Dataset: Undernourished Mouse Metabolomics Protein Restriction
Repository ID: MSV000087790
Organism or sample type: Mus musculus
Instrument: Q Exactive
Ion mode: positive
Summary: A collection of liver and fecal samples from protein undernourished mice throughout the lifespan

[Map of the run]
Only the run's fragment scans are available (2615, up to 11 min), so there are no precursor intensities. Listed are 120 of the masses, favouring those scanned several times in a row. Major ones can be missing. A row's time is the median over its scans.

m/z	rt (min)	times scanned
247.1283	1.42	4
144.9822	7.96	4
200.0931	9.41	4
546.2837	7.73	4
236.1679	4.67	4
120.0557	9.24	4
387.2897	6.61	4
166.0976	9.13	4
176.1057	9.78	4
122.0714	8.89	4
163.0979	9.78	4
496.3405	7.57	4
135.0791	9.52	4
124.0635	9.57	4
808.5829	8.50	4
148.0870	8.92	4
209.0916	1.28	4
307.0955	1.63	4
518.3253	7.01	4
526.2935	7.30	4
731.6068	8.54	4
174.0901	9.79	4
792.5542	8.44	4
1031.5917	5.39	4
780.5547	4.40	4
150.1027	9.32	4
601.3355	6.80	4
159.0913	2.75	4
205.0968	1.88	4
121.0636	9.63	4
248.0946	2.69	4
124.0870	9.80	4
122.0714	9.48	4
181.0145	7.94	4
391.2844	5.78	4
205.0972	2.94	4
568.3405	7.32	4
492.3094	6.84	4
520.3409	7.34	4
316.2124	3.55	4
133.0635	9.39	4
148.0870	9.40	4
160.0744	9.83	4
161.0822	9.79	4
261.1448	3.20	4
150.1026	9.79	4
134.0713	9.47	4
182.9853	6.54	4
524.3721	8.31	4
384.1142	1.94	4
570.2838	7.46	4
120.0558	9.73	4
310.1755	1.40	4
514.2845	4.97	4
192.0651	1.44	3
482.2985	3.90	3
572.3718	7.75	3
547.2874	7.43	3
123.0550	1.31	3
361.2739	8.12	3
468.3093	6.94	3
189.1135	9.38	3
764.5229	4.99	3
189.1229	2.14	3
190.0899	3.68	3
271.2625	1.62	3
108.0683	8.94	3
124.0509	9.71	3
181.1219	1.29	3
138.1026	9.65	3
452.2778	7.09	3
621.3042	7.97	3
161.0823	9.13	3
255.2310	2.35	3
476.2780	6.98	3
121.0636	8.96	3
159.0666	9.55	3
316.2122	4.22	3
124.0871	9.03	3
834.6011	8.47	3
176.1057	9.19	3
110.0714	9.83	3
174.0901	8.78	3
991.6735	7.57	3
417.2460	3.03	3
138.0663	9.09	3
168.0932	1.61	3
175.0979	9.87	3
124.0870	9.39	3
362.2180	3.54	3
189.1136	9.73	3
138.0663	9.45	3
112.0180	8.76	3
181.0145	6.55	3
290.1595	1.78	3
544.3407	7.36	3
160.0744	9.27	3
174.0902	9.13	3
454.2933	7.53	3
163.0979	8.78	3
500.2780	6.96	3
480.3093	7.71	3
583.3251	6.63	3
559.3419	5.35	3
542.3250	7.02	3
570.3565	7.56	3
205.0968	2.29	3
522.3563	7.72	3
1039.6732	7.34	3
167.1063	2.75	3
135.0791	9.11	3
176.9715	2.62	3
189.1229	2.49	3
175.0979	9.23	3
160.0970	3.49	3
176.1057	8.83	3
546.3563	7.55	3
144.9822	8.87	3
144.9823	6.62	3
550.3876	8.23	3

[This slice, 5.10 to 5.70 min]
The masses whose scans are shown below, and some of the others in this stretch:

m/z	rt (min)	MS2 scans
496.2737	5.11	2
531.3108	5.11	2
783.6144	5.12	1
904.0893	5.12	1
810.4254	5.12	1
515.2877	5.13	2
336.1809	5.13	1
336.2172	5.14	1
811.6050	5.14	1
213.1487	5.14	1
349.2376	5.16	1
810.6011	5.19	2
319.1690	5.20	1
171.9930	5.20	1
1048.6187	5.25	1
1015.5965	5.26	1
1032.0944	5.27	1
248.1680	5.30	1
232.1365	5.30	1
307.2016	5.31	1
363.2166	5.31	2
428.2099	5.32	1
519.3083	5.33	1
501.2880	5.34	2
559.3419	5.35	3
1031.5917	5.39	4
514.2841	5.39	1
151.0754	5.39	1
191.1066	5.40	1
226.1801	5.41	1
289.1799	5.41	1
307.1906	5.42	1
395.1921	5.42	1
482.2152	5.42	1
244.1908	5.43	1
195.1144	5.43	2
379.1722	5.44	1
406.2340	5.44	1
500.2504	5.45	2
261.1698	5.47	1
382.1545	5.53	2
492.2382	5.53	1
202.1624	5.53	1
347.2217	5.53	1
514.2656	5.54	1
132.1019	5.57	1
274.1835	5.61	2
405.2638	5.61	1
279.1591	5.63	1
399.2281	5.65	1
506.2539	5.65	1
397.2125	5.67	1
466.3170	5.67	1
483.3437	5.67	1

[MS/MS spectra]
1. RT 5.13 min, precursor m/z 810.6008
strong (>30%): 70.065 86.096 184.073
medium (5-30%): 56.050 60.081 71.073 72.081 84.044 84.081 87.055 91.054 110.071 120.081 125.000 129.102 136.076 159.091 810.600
Fragments are those of a phosphatidylcholine. Mass fits PC 38:4, C46H84NO8P, as [M+H]+.
Fragment ions: m/z 56.050 C3H6N+; m/z 60.081 C3H10N+; m/z 70.065 C4H8N+; m/z 72.081 C4H10N+; m/z 84.044 C4H6NO+; m/z 84.081 C5H10N+; m/z 86.096 C5H12N+; m/z 91.054 C7H7+; m/z 120.081 C8H10N+; m/z 125.000 C2H6O4P+; m/z 136.076 C8H10NO+; m/z 184.073 C5H15NO4P+; m/z 810.600 precursor

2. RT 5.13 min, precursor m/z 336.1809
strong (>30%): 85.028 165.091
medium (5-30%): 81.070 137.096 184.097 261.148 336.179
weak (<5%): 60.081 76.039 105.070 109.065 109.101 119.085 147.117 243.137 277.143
Composition C18H26NO5+; not identified further. Likely class: Carboxylic acids and derivatives.
Fragment ions: m/z 81.070 C6H9+; m/z 85.028 C4H5O2+; m/z 137.096 C9H13O+ loss of C9H13NO4; m/z 147.117 C11H15+ loss of C7H11NO5; m/z 165.091 C10H13O2+ loss of C8H13NO3; m/z 184.097 C9H14NO3+ loss of C9H12O2; m/z 261.148 C16H21O3+ loss of C2H5NO2; m/z 336.179 precursor

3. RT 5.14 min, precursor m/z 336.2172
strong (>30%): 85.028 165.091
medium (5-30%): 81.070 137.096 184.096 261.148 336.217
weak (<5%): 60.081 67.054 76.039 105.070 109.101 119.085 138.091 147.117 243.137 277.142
Composition C19H30NO4+; not identified further. Likely class: Fatty Acyls.
Fragment ions: m/z 81.070 C6H9+; m/z 85.028 C4H5O2+; m/z 137.096 C9H13O+ loss of C10H17NO3; m/z 147.117 C11H15+ loss of C8H15NO4; m/z 165.091 C10H13O2+ loss of C9H17NO2; m/z 184.096 C9H14NO3+ loss of C10H16O; m/z 261.148 C16H21O3+ loss of C3H9NO; m/z 336.217 precursor

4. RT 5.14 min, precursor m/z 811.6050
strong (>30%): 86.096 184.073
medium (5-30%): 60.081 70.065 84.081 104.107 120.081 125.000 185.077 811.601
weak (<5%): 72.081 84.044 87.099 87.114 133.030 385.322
Probably PC 38:4, C46H84NO8P, as [M+H]+. What was isolated is the M+1 isotope of that ion.

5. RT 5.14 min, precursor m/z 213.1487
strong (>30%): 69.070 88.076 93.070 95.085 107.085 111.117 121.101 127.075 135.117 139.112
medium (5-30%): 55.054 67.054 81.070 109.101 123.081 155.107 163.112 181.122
Composition C12H21O3+; not identified further.
Fragment ions: m/z 55.054 C4H7+ loss of C8H14O3; m/z 67.054 C5H7+ loss of C7H14O3; m/z 69.070 C5H9+ loss of C7H12O3; m/z 81.070 C6H9+ loss of C6H12O3; m/z 93.070 C7H9+ loss of C5H12O3; m/z 95.085 C7H11+ loss of C5H10O3; m/z 107.085 C8H11+ loss of C4H10O3; m/z 109.101 C8H13+ loss of C4H8O3; m/z 111.117 C8H15+ loss of C4H6O3; m/z 121.101 C9H13+ loss of C3H8O3; m/z 123.081 C8H11O+ loss of C4H10O2; m/z 127.075 C7H11O2+ loss of C5H10O; m/z 135.117 C10H15+ loss of C2H6O3; m/z 139.112 C9H15O+ loss of C3H6O2; m/z 155.107 C9H15O2+ loss of C3H6O; m/z 163.112 C11H15O+; m/z 181.122 C11H17O2+ loss of CH4O

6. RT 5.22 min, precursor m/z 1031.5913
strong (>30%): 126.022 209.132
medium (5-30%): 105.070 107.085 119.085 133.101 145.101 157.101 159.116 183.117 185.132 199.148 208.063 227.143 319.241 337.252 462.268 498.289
Composition C52H91N2O14S2+; not identified further.
Fragment ions: m/z 105.070 C8H9+; m/z 107.085 C8H11+; m/z 119.085 C9H11+; m/z 126.022 C2H8NO3S+; m/z 133.101 C10H13+; m/z 145.101 C11H13+; m/z 157.101 C12H13+; m/z 159.116 C12H15+; m/z 183.117 C14H15+; m/z 185.132 C14H17+; m/z 199.148 C15H19+; m/z 208.063 C7H14NO4S+; m/z 227.143 C16H19O+; m/z 498.289 C26H44NO6S+

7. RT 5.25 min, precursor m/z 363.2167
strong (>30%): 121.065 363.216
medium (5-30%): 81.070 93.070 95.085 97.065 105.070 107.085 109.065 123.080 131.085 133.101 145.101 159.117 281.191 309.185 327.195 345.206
Likely formula C21H30O5 ([M+H]+, ion C21H31O5+). Likely class: Steroids and steroid derivatives.
Possible structures for C21H30O5 [M+H]+ (probability): 0.13 Hydrocortisone, CC12CCC(=O)C=C1CCC1C2C(O)CC2(C)C1CCC2(O)C(=O)CO; 0.07 6-Hydroxycorticosterone, CC12CCC(=O)C=C1C(O)CC1C2C(O)CC2(C)C(C(=O)CO)CCC12; 0.06 CC12CCC(=O)C=C1CCC1C2C(O)CC2(C=O)C(C(O)CO)CCC12; 0.05 CC12CCC(=O)C=C1CCC1C2C(O)CC2(C)C(C(=O)C(O)O)CCC12; 0.69 not listed
Fragment ions: m/z 81.070 C6H9+; m/z 93.070 C7H9+; m/z 95.085 C7H11+; m/z 97.065 C6H9O+; m/z 105.070 C8H9+; m/z 107.085 C8H11+; m/z 109.065 C7H9O+; m/z 121.065 C8H9O+; m/z 123.080 C8H11O+; m/z 131.085 C10H11+; m/z 133.101 C10H13+; m/z 145.101 C11H13+; m/z 159.117 C12H15+; m/z 309.185 C21H25O2+ loss of 3 H2O; m/z 327.195 C21H27O3+ loss of 2 H2O; m/z 345.206 C21H29O4+ loss of H2O; m/z 363.216 precursor

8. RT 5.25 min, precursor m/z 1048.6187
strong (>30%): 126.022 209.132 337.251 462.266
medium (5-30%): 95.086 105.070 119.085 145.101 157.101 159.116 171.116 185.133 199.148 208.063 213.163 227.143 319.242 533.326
Composition C52H94N3O14S2+; not identified further. This ion alone may not settle the call.
Fragment ions: m/z 95.086 C7H11+; m/z 105.070 C8H9+; m/z 119.085 C9H11+; m/z 126.022 C2H8NO3S+; m/z 145.101 C11H13+; m/z 157.101 C12H13+; m/z 159.116 C12H15+; m/z 171.116 C13H15+; m/z 185.133 C14H17+; m/z 199.148 C15H19+; m/z 213.163 C16H21+; m/z 227.143 C16H19O+; m/z 319.242 C24H31+

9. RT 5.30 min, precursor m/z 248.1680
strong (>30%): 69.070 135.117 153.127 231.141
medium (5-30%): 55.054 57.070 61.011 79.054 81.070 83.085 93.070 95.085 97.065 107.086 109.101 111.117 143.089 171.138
Composition C12H26NO2S+; not identified further.
Fragment ions: m/z 55.054 C4H7+ loss of C8H19NO2S; m/z 57.070 C4H9+ loss of C8H17NO2S; m/z 61.011 C2H5S+ loss of C10H21NO2; m/z 69.070 C5H9+ loss of C7H17NO2S; m/z 79.054 C6H7+; m/z 81.070 C6H9+; m/z 83.085 C6H11+ loss of C6H15NO2S; m/z 93.070 C7H9+; m/z 95.085 C7H11+; m/z 97.065 C6H9O+; m/z 107.086 C8H11+; m/z 109.101 C8H13+; m/z 111.117 C8H15+ loss of C4H11NO2S; m/z 135.117 C10H15+; m/z 143.089 C8H15S+ loss of C4H11NO2; m/z 153.127 C10H17O+; m/z 171.138 C10H19O2+ loss of C2H7NS; m/z 231.141 C12H23O2S+ loss of NH3

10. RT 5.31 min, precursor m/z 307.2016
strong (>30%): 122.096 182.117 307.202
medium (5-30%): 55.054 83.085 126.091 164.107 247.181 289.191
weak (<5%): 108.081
Tentative composition C17H27N2O3+.
Fragment ions: m/z 55.054 C4H7+; m/z 83.085 C6H11+; m/z 108.081 C7H10N+ loss of C10H17NO3; m/z 122.096 C8H12N+ loss of C9H15NO3; m/z 126.091 C7H12NO+ loss of C10H15NO2; m/z 164.107 C10H14NO+ loss of C7H13NO2; m/z 182.117 C10H16NO2+ loss of C7H11NO; m/z 247.181 C15H23N2O+ loss of C2H4O2; m/z 289.191 C17H25N2O2+ loss of H2O; m/z 307.202 precursor

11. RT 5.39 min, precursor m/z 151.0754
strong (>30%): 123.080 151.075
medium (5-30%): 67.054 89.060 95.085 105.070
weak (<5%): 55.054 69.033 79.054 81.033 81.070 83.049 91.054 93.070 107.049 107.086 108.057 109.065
Composition C9H11O2+; not identified further. May be an in-source fragment.
Fragment ions: m/z 55.054 C4H7+ loss of C5H4O2; m/z 67.054 C5H7+ loss of C4H4O2; m/z 69.033 C4H5O+ loss of C5H6O; m/z 79.054 C6H7+ loss of C3H4O2; m/z 81.033 C5H5O+ loss of C4H6O; m/z 81.070 C6H9+ loss of C3H2O2; m/z 83.049 C5H7O+ loss of C4H4O; m/z 91.054 C7H7+ loss of C2H4O2; m/z 93.070 C7H9+ loss of C2H2O2; m/z 95.085 C7H11+ loss of C2O2; m/z 105.070 C8H9+ loss of CH2O2; m/z 107.049 C7H7O+ loss of C2H4O; m/z 109.065 C7H9O+ loss of C2H2O; m/z 123.080 C8H11O+ loss of CO; m/z 151.075 precursor

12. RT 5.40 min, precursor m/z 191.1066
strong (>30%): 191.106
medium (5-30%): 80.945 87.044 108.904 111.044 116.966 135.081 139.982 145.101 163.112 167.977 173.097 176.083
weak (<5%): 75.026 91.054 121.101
Composition C12H15O2+; not identified further.
Fragment ions: m/z 87.044 C4H7O2+ loss of C8H8; m/z 91.054 C7H7+ loss of C5H8O2; m/z 111.044 C6H7O2+ loss of C6H8; m/z 121.101 C9H13+ loss of C3H2O2; m/z 135.081 C9H11O+ loss of C3H4O; m/z 145.101 C11H13+ loss of CH2O2; m/z 163.112 C11H15O+ loss of CO; m/z 173.097 C12H13O+ loss of H2O; m/z 176.083 C11H12O2+•; m/z 191.106 precursor

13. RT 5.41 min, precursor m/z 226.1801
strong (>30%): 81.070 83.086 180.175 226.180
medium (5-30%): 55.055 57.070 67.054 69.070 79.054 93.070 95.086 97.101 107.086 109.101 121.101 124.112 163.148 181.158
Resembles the [M+H-H2O]+ spectrum of FA 13:1;O2 (m/z 227.1642); the precursor differs by +HN -O. (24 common, 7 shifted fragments) That gives C13H24NO2+. Likely change: O replaced by NH (such as acid to amide). The formula is firmer than the structure.
Fragment ions: m/z 55.055 C4H7+ loss of C9H17NO2; m/z 57.070 C4H9+ loss of C9H15NO2; m/z 67.054 C5H7+ loss of C8H17NO2; m/z 69.070 C5H9+ loss of C8H15NO2; m/z 79.054 C6H7+ loss of C7H17NO2; m/z 81.070 C6H9+ loss of C7H15NO2; m/z 83.086 C6H11+ loss of C7H13NO2; m/z 93.070 C7H9+ loss of C6H15NO2; m/z 95.086 C7H11+ loss of C6H13NO2; m/z 97.101 C7H13+ loss of C6H11NO2; m/z 107.086 C8H11+ loss of C5H13NO2; m/z 109.101 C8H13+ loss of C5H11NO2; m/z 121.101 C9H13+ loss of C4H11NO2; m/z 124.112 C8H14N+ loss of C5H10O2; m/z 163.148 C12H19+ loss of CH5NO2; m/z 180.175 C12H22N+ loss of CH2O2; m/z 181.158 C12H21O+ loss of CH3NO; m/z 226.180 precursor

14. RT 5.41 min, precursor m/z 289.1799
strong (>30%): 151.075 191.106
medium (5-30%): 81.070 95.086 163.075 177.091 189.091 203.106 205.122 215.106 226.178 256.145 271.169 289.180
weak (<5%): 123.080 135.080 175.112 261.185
Composition C18H25O3+; not identified further.
Fragment ions: m/z 81.070 C6H9+; m/z 95.086 C7H11+ loss of C11H14O3; m/z 123.080 C8H11O+ loss of C10H14O2; m/z 135.080 C9H11O+ loss of C9H14O2; m/z 151.075 C9H11O2+ loss of C9H14O; m/z 163.075 C10H11O2+ loss of C8H14O; m/z 175.112 C12H15O+ loss of C6H10O2; m/z 177.091 C11H13O2+ loss of C7H12O; m/z 189.091 C12H13O2+ loss of C6H12O; m/z 191.106 C12H15O2+ loss of C6H10O; m/z 203.106 C13H15O2+ loss of C5H10O; m/z 205.122 C13H17O2+ loss of C5H8O; m/z 215.106 C14H15O2+ loss of C4H10O; m/z 261.185 C17H25O2+ loss of CO; m/z 271.169 C18H23O2+ loss of H2O; m/z 289.180 precursor

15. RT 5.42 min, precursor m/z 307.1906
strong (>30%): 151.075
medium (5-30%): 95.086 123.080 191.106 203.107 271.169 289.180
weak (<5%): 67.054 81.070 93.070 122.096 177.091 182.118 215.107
Composition C18H27O4+; not identified further.
Fragment ions: m/z 95.086 C7H11+; m/z 123.080 C8H11O+ loss of C10H16O3; m/z 151.075 C9H11O2+ loss of C9H16O2; m/z 177.091 C11H13O2+ loss of C7H14O2; m/z 191.106 C12H15O2+ loss of C6H12O2; m/z 203.107 C13H15O2+ loss of C5H12O2; m/z 271.169 C18H23O2+ loss of 2 H2O; m/z 289.180 C18H25O3+ loss of H2O

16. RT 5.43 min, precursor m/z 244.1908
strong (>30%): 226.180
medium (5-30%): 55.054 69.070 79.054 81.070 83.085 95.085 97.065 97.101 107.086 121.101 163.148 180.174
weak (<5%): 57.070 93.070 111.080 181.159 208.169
Likely formula C13H25NO3 ([M+H]+, ion C13H26NO3+). Likely class: Fatty Acyls.
Possible structures for C13H25NO3 [M+H]+ (probability): 0.21 13-amino-13-oxotridecanoic acid, NC(=O)CCCCCCCCCCCC(=O)O (in silico); 0.79 not listed
Fragment ions: m/z 55.054 C4H7+ loss of C9H19NO3; m/z 57.070 C4H9+ loss of C9H17NO3; m/z 69.070 C5H9+ loss of C8H17NO3; m/z 79.054 C6H7+; m/z 81.070 C6H9+ loss of C7H17NO3; m/z 83.085 C6H11+ loss of C7H15NO3; m/z 93.070 C7H9+; m/z 95.085 C7H11+ loss of C6H15NO3; m/z 97.065 C6H9O+ loss of C7H17NO2; m/z 97.101 C7H13+ loss of C6H13NO3; m/z 107.086 C8H11+; m/z 111.080 C7H11O+ loss of C6H15NO2; m/z 121.101 C9H13+; m/z 163.148 C12H19+; m/z 180.174 C12H22N+ loss of CH2O2 + H2O; m/z 181.159 C12H21O+ loss of CH5NO2; m/z 208.169 C13H22NO+ loss of 2 H2O; m/z 226.180 C13H24NO2+ loss of H2O

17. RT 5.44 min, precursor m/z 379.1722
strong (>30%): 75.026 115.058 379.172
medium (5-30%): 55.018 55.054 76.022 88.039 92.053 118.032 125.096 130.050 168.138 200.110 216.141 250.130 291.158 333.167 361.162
Likely formula C16H30N2O4S2 ([M+H]+, ion C16H31N2O4S2+).
Fragment ions: m/z 55.018 C3H3O+; m/z 55.054 C4H7+; m/z 75.026 C3H7S+; m/z 76.022 C2H6NS+; m/z 88.039 C3H6NO2+; m/z 92.053 C3H10NS+; m/z 115.058 C6H11S+; m/z 118.032 C4H8NOS+; m/z 125.096 C8H13O+; m/z 130.050 C5H8NO3+; m/z 168.138 C10H18NO+; m/z 200.110 C10H18NOS+ loss of C6H13NO3S; m/z 216.141 C11H22NOS+ loss of C5H9NO3S; m/z 250.130 C11H24NOS2+ loss of C5H7NO3; m/z 333.167 C15H29N2O2S2+ loss of CH2O2; m/z 361.162 C16H29N2O3S2+ loss of H2O; m/z 379.172 precursor

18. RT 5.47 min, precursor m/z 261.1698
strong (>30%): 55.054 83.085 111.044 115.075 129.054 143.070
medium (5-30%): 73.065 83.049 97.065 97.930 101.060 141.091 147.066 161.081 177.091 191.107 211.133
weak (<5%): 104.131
Likely formula C13H24O5 ([M+H]+, ion C13H25O5+).
Possible structures for C13H24O5 [M+H]+ (probability): 0.45 6-O-(6-hydroxyhexyl) 1-O-methyl hexanedioate, COC(=O)CCCCC(=O)OCCCCCCO; 0.06 O=C(O)CCCCCC(=O)OCCCCCCO (in silico); 0.49 not listed
Fragment ions: m/z 55.054 C4H7+; m/z 73.065 C4H9O+ loss of C9H16O4; m/z 83.049 C5H7O+ loss of C8H18O4; m/z 83.085 C6H11+ loss of C7H14O5; m/z 97.065 C6H9O+ loss of C7H16O4; m/z 101.060 C5H9O2+ loss of C8H16O3; m/z 111.044 C6H7O2+; m/z 115.075 C6H11O2+ loss of C7H14O3; m/z 129.054 C6H9O3+ loss of C7H16O2; m/z 141.091 C8H13O2+ loss of C5H12O3; m/z 143.070 C7H11O3+ loss of C6H14O2; m/z 147.066 C6H11O4+ loss of C7H14O; m/z 161.081 C7H13O4+ loss of C6H12O; m/z 177.091 C11H13O2+; m/z 191.107 C12H15O2+; m/z 211.133 C12H19O3+

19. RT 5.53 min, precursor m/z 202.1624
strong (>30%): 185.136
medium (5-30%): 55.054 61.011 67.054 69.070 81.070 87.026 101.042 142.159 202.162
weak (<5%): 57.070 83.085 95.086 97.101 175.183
Likely formula C11H23NS ([M+H]+, ion C11H24NS+).
Possible structures for C11H23NS [M+H]+ (probability): 0.25 2-octyl-1,3-thiazolidine, CCCCCCCCC1NCCS1; 0.75 not listed
Fragment ions: m/z 55.054 C4H7+ loss of C7H17NS; m/z 61.011 C2H5S+ loss of C9H19N; m/z 67.054 C5H7+; m/z 69.070 C5H9+ loss of C6H15NS; m/z 81.070 C6H9+; m/z 87.026 C4H7S+ loss of C7H17N; m/z 101.042 C5H9S+ loss of C6H15N; m/z 142.159 C9H20N+ loss of C2H4S; m/z 185.136 C11H21S+ loss of NH3; m/z 202.162 precursor

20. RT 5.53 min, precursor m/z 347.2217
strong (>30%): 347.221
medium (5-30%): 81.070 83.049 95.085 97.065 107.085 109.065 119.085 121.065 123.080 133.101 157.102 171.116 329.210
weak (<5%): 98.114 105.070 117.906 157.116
Likely formula C21H30O4 ([M+H]+, ion C21H31O4+). Likely class: Steroids and steroid derivatives.
Possible structures for C21H30O4 [M+H]+ (probability): 0.47 CC12CCC(=O)CC1=CCC1C2C(O)CC2(C)C(C(=O)CO)CCC12; 0.08 CC12CCC(=O)C=C1CCC1(C)C3CCC(C(=O)CO)C3CC(O)C21; 0.05 21-Deoxycortisol, CC(=O)C1(O)CCC2C3CCC4=CC(=O)CCC4(C)C3C(O)CC21C; 0.04 18-Hydroxy-11-deoxycorticosterone, CC12CCC(=O)C=C1CCC1C2CCC2(CO)C(C(=O)CO)CCC12; 0.36 not listed
Fragment ions: m/z 81.070 C6H9+; m/z 83.049 C5H7O+; m/z 95.085 C7H11+; m/z 97.065 C6H9O+; m/z 105.070 C8H9+; m/z 107.085 C8H11+; m/z 109.065 C7H9O+; m/z 119.085 C9H11+; m/z 121.065 C8H9O+; m/z 123.080 C8H11O+; m/z 133.101 C10H13+; m/z 157.102 C12H13+ loss of C9H18O4; m/z 171.116 C13H15+ loss of C8H16O4; m/z 347.221 precursor

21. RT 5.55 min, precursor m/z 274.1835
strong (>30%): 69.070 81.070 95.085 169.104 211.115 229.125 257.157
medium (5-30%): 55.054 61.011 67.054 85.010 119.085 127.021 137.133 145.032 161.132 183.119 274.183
Composition C14H28NO2S+; not identified further.
Fragment ions: m/z 55.054 C4H7+; m/z 61.011 C2H5S+; m/z 67.054 C5H7+; m/z 69.070 C5H9+; m/z 81.070 C6H9+ loss of C8H19NO2S; m/z 85.010 C4H5S+ loss of C10H23NO2; m/z 95.085 C7H11+ loss of C7H17NO2S; m/z 119.085 C9H11+; m/z 127.021 C6H7OS+; m/z 137.133 C10H17+ loss of C4H11NO2S; m/z 145.032 C6H9O2S+ loss of C8H19N; m/z 161.132 C12H17+; m/z 169.104 C10H17S+ loss of C4H11NO2; m/z 183.119 C11H19S+ loss of C3H9NO2; m/z 211.115 C12H19OS+; m/z 229.125 C12H21O2S+ loss of C2H7N; m/z 257.157 C14H25O2S+ loss of NH3; m/z 274.183 precursor

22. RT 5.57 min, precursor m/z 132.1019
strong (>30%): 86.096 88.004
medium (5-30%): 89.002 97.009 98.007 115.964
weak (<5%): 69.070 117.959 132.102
Likely formula C6H13NO2 ([M+H]+, ion C6H14NO2+). Likely class: Carboxylic acids and derivatives.
Possible structures for C6H13NO2 [M+H]+ (probability): 0.13 Leucine, CC(C)CC(N)C(=O)O; 0.06 Isoleucine, CCC(C)C(N)C(=O)O; 0.04 Norleucine, CCCCC(N)C(=O)O; 0.77 not listed
Fragment ions: m/z 69.070 C5H9+ loss of CH5NO2; m/z 86.096 C5H12N+ loss of CH2O2; m/z 132.102 precursor

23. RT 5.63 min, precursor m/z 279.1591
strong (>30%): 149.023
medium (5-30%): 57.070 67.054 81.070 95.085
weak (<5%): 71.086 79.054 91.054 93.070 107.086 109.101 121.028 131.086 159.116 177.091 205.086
[M+H]+ of C16H22O4. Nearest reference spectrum Dibutyl phthalate, C(C)CCOC(=O)c1ccccc1C(=O)OCCCC; the fit is partial, so an isomer is as likely. Compound class: Benzenoids / Benzene and substituted derivatives.
Fragment ions: m/z 57.070 C4H9+; m/z 67.054 C5H7+; m/z 79.054 C6H7+; m/z 81.070 C6H9+ loss of C10H14O4; m/z 95.085 C7H11+ loss of C9H12O4; m/z 109.101 C8H13+ loss of C8H10O4; m/z 121.028 C7H5O2+ loss of C9H18O2; m/z 131.086 C10H11+ loss of C6H12O4; m/z 149.023 C8H5O3+ loss of C8H18O

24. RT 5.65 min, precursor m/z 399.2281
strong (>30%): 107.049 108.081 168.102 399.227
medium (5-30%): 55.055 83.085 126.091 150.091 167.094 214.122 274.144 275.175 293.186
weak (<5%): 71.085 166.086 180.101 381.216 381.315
Likely formula C23H30N2O4 ([M+H]+, ion C23H31N2O4+).
Fragment ions: m/z 55.055 C4H7+; m/z 83.085 C6H11+; m/z 107.049 C7H7O+; m/z 108.081 C7H10N+; m/z 126.091 C7H12NO+; m/z 150.091 C9H12NO+; m/z 168.102 C9H14NO2+; m/z 214.122 C14H16NO+ loss of C9H15NO3; m/z 274.144 C16H20NO3+ loss of C7H11NO; m/z 275.175 C16H23N2O2+ loss of C7H8O2; m/z 293.186 C16H25N2O3+ loss of C7H6O; m/z 381.216 C23H29N2O3+ loss of H2O; m/z 399.227 precursor

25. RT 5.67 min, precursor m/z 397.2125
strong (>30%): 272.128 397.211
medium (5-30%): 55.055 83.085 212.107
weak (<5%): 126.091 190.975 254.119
Composition C23H29N2O4+; not identified further.
Fragment ions: m/z 55.055 C4H7+; m/z 83.085 C6H11+; m/z 126.091 C7H12NO+; m/z 212.107 C14H14NO+ loss of C9H15NO3; m/z 272.128 C16H18NO3+ loss of C7H11NO; m/z 397.211 precursor

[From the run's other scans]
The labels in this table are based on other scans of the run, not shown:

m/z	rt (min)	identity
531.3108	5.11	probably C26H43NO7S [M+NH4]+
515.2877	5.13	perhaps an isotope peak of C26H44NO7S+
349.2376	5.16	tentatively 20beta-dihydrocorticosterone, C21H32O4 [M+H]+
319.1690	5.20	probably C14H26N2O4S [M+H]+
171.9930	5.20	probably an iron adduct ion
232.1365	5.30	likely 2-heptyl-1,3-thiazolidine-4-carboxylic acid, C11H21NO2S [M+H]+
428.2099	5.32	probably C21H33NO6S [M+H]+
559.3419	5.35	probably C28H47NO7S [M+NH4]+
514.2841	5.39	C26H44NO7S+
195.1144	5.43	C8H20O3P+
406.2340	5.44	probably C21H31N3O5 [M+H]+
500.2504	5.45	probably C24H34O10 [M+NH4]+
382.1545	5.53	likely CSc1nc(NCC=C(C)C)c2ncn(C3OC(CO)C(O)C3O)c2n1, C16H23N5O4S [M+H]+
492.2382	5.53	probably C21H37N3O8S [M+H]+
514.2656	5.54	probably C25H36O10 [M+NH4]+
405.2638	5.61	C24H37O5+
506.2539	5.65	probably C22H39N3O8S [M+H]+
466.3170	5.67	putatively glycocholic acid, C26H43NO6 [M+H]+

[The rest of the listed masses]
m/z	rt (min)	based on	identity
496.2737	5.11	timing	probably [M+H-H2O]+ of the molecule that gives 531.3108 (C26H43NO7S)
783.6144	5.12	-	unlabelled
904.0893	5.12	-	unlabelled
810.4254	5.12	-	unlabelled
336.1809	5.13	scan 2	C18H26NO5+
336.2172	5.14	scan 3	C19H30NO4+
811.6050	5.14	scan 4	perhaps an isotope peak of C46H85NO8P+
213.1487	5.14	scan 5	C12H21O3+
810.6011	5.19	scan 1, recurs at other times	PC 38:4, C46H84NO8P [M+H]+ (perhaps background, or a peak's tail)
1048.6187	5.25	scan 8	probably C52H94N3O14S2+
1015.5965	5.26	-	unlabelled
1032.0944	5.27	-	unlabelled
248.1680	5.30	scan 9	C12H26NO2S+
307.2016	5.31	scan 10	tentatively C17H27N2O3+
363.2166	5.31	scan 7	probably C21H30O5 [M+H]+
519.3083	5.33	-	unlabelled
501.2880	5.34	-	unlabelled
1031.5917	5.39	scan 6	C52H91N2O14S2+
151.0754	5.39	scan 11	C9H11O2+
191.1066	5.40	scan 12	C12H15O2+
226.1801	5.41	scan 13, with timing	probably [M+H-H2O]+ of the molecule that gives 244.1908 (C13H25NO3)
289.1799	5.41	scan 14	C18H25O3+
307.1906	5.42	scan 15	C18H27O4+
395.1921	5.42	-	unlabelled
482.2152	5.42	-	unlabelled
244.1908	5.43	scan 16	probably C13H25NO3 [M+H]+
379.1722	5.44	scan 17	probably C16H30N2O4S2 [M+H]+
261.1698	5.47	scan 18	probably C13H24O5 [M+H]+
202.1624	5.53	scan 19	probably C11H23NS [M+H]+
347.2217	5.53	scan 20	probably C21H30O4 [M+H]+
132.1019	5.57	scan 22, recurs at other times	probably C6H13NO2 [M+H]+ (perhaps background, or a peak's tail)
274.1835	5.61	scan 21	C14H28NO2S+
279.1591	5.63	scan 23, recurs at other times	tentatively Dibutyl phthalate or an isomer, C16H22O4 [M+H]+, usually a lab contaminant (perhaps background, or a peak's tail)
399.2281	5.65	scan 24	probably C23H30N2O4 [M+H]+
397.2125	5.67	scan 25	C23H29N2O4+
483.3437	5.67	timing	probably [M+NH4]+ of the molecule that gives 466.3170 (putatively glycocholic acid)

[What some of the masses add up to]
- At 5.11 min, 2 masses probably come from one molecule, C26H43NO7S: 531.3108 [M+NH4]+ and 496.2737 [M+H-H2O]+.
- At 5.43 min, 2 masses probably come from one molecule, C13H25NO3: 244.1908 [M+H]+ and 226.1801 [M+H-H2O]+.
- At 5.67 min, 2 masses probably come from one molecule, putatively glycocholic acid (C26H43NO6): 466.3170 [M+H]+ and 483.3437 [M+NH4]+.